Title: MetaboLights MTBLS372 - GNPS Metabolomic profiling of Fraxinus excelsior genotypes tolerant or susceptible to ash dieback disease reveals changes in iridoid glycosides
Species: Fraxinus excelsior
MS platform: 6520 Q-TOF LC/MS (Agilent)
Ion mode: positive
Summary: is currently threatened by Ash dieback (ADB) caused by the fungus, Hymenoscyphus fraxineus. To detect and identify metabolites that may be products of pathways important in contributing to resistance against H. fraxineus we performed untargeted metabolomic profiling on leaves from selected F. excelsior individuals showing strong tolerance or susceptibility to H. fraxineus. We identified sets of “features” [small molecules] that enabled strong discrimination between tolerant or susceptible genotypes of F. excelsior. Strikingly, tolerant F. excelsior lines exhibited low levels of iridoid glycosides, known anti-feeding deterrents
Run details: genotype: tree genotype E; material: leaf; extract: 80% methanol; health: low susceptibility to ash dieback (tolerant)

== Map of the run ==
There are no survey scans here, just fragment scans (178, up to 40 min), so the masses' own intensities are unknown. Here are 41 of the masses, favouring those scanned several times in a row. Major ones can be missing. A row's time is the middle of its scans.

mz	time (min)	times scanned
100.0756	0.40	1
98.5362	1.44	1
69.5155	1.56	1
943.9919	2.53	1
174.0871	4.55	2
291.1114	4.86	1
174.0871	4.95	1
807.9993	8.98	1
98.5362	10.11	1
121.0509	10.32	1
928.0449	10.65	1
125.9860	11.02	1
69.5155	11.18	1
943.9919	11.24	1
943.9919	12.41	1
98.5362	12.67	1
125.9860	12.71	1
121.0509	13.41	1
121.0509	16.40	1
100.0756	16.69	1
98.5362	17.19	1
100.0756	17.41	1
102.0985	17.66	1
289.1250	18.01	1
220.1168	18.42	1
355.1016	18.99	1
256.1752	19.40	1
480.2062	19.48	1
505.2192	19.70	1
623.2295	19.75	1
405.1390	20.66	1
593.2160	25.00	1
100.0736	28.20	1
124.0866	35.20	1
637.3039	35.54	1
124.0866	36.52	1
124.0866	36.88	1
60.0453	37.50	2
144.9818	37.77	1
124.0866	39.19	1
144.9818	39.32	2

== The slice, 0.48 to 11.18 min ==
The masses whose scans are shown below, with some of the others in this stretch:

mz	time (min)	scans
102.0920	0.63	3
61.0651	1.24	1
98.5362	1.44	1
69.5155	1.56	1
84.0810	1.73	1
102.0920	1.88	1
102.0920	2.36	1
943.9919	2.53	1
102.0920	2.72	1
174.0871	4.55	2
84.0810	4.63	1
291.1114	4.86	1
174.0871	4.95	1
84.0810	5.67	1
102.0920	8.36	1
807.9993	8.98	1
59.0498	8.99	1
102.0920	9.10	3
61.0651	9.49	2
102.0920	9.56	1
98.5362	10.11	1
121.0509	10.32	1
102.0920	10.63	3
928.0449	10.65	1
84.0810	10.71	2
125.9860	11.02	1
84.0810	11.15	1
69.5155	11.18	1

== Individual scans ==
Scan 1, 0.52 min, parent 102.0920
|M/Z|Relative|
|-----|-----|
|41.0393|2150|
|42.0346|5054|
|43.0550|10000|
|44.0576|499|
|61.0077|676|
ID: Fragment formulas: 43.0550 C3H7+, 42.0346 C2H4N+, 41.0393 C3H5+. Ion formula probably C5H12NO+. Estimated probability 0.87.

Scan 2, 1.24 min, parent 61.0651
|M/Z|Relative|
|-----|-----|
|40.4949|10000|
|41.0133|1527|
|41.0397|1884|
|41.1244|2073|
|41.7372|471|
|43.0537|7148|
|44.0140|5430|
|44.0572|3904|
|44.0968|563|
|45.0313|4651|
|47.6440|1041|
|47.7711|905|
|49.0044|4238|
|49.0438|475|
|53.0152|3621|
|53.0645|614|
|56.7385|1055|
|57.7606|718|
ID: Ion formula probably C3H9O+. Some main peaks are unassigned, so the spectrum may be mixed.

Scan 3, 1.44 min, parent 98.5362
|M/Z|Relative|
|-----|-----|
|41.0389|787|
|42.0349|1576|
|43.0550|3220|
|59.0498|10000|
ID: Unknown.

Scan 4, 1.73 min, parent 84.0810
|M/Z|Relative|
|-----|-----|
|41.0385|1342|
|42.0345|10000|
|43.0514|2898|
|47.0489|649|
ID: Assigned ions: 42.0345 C2H4N+, 41.0385 C3H5+. Likely formula C5H9N ([M+H]+, ion C5H10N+). Estimated probability 0.87. Likely class: Organonitrogen compounds.
Candidates for C5H9N [M+H]+, with the chance of each:
  Isovaleronitrile, CC(C)CC#N 0.16
  other 0.84

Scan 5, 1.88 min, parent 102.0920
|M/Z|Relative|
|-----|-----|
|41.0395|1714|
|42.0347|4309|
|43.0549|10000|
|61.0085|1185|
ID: Fragment formulas: 43.0549 C3H7+, 42.0347 C2H4N+, 41.0395 C3H5+. Ion formula probably C5H12NO+. Estimated probability 0.87.

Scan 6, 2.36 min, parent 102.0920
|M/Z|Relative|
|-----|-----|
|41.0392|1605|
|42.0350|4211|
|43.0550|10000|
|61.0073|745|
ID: Fragments: 43.0550 C3H7+, 41.0392 C3H5+. Ion formula probably C5H12NO+. Estimated probability 0.87.

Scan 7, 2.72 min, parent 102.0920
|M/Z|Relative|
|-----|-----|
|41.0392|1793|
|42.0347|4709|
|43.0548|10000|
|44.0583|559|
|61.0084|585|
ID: Peaks explained: 43.0548 C3H7+, 42.0347 C2H4N+, 41.0392 C3H5+. Ion formula probably C5H12NO+. Estimated probability 0.87.

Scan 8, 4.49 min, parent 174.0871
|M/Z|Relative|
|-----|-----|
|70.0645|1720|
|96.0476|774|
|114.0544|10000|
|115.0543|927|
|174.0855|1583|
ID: Ion formula probably C6H12N3O3+. This spectrum alone may not be enough to confirm it. Estimated probability 0.72.
Candidates for C6H11N3O3 [M+H]+, with the chance of each:
  2-oxoarginine, N=C(N)NCCCC(=O)C(=O)O 0.16
  5-(hydrazinylmethylideneamino)-2-oxopentanoic acid, NN=CNCCCC(=O)C(=O)O 0.04
  other 0.80

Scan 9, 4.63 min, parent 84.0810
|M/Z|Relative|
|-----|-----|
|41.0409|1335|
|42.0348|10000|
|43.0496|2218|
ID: Ion formula probably C5H10N+. Another ion of the same compound would help confirm this. Estimated probability 0.85.

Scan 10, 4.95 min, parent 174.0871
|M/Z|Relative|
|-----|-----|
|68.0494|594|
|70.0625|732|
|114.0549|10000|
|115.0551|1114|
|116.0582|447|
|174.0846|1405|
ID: Ion formula probably C6H12N3O3+. This spectrum alone may not be enough to confirm it. Estimated probability 0.73.
Candidates for C6H11N3O3 [M+H]+, with the chance of each:
  2-oxoarginine, N=C(N)NCCCC(=O)C(=O)O 0.16
  5-(hydrazinylmethylideneamino)-2-oxopentanoic acid, NN=CNCCCC(=O)C(=O)O 0.04
  other 0.80

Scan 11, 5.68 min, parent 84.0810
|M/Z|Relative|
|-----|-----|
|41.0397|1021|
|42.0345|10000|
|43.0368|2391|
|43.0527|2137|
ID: Ion formula probably C5H10N+. Another ion of the same compound would help confirm this. Estimated probability 0.85.

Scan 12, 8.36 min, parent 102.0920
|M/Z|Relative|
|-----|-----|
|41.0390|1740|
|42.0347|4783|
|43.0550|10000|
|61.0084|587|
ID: Fragment formulas: 43.0550 C3H7+, 42.0347 C2H4N+, 41.0390 C3H5+. Ion formula probably C5H12NO+. Estimated probability 0.87.

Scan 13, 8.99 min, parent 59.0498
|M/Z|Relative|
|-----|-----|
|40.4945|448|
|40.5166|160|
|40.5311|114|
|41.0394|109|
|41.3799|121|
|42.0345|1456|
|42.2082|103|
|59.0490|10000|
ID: Ion formula probably C3H7O+.

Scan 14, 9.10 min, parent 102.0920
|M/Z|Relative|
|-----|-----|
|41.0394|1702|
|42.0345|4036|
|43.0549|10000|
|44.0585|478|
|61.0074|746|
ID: Peaks explained: 43.0549 C3H7+, 42.0345 C2H4N+, 41.0394 C3H5+. Ion formula probably C5H12NO+. Estimated probability 0.87.

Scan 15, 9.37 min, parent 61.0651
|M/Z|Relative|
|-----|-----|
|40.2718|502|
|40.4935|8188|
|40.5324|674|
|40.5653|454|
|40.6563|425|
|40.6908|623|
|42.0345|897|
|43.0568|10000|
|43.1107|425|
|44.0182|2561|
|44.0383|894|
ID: Ion formula probably C3H9O+. This scan alone may not settle the call.

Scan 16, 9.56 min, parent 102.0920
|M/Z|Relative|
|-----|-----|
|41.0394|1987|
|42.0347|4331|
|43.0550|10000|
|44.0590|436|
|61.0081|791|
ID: Assigned ions: 43.0550 C3H7+, 42.0347 C2H4N+, 41.0394 C3H5+. Ion formula probably C5H12NO+. Estimated probability 0.87.

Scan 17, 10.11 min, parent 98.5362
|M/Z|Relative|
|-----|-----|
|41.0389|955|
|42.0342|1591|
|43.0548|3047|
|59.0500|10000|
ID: Unassigned.

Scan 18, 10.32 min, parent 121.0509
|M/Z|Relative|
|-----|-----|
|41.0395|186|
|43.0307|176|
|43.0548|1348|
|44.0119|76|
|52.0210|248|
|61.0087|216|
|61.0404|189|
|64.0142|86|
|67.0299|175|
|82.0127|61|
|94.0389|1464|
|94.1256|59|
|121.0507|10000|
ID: Peaks explained: 94.0389 C4H4N3+, 67.0299 C3H3N2+. Likely Purine, c1ncc2nc[nH]c2n1 or a close isomer (C5H4N4, [M+H]+).

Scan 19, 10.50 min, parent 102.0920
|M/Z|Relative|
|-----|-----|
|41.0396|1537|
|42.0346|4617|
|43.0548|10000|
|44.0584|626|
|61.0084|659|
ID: Peaks explained: 43.0548 C3H7+, 42.0346 C2H4N+, 41.0396 C3H5+. Ion formula probably C5H12NO+. Estimated probability 0.87.

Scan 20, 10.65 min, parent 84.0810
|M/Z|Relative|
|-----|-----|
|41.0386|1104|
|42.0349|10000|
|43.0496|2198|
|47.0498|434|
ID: Ion formula probably C5H10N+. Another ion of the same compound would help confirm this.

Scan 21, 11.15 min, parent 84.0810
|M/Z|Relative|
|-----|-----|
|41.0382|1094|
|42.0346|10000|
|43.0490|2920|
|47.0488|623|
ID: Fragments: 42.0346 C2H4N+, 41.0382 C3H5+. Likely formula C5H9N ([M+H]+, ion C5H10N+). Estimated probability 0.85. Likely class: Organonitrogen compounds.
Candidates for C5H9N [M+H]+, with the chance of each:
  Isovaleronitrile, CC(C)CC#N 0.20
  other 0.80

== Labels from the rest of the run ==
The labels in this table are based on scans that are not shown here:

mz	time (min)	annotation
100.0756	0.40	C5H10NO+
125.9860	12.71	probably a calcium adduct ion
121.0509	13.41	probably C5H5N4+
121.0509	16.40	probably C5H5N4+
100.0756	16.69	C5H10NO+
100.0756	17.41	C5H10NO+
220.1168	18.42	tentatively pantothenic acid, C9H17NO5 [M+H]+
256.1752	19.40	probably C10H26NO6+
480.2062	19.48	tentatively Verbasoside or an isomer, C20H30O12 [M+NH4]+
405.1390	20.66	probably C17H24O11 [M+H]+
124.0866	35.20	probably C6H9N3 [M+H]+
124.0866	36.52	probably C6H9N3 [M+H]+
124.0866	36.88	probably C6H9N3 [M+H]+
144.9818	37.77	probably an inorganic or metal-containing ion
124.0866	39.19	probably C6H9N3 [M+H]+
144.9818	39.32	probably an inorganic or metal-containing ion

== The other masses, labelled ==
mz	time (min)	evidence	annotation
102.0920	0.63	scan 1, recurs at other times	tentatively C5H12NO+ (perhaps background, or a peak's tail)
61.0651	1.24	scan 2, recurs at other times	tentatively C3H9O+ (the spectrum may be mixed) (perhaps background, or a peak's tail)
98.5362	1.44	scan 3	unassigned
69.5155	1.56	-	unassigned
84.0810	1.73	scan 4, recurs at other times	probably C5H9N [M+H]+ (perhaps background, or a peak's tail)
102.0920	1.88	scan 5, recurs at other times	tentatively C5H12NO+ (perhaps background, or a peak's tail)
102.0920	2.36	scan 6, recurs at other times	tentatively C5H12NO+ (perhaps background, or a peak's tail)
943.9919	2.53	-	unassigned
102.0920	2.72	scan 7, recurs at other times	tentatively C5H12NO+ (perhaps background, or a peak's tail)
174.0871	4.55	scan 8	tentatively C6H12N3O3+
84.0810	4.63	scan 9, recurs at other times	tentatively C5H10N+ (perhaps background, or a peak's tail)
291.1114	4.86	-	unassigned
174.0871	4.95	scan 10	tentatively C6H12N3O3+
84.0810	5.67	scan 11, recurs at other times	tentatively C5H10N+ (perhaps background, or a peak's tail)
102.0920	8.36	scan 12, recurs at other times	tentatively C5H12NO+ (perhaps background, or a peak's tail)
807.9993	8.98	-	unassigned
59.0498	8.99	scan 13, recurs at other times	tentatively C3H7O+ (perhaps background, or a peak's tail)
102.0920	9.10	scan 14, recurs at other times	tentatively C5H12NO+ (perhaps background, or a peak's tail)
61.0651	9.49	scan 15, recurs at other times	tentatively C3H9O+ (perhaps background, or a peak's tail)
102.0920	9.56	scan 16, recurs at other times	tentatively C5H12NO+ (perhaps background, or a peak's tail)
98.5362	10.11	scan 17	unassigned
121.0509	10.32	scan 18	likely Purine or an isomer, C5H4N4 [M+H]+
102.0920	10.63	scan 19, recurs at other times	tentatively C5H12NO+ (perhaps background, or a peak's tail)
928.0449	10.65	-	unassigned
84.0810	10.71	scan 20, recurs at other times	tentatively C5H10N+ (perhaps background, or a peak's tail)
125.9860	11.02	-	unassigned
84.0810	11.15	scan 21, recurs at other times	probably C5H9N [M+H]+ (perhaps background, or a peak's tail)
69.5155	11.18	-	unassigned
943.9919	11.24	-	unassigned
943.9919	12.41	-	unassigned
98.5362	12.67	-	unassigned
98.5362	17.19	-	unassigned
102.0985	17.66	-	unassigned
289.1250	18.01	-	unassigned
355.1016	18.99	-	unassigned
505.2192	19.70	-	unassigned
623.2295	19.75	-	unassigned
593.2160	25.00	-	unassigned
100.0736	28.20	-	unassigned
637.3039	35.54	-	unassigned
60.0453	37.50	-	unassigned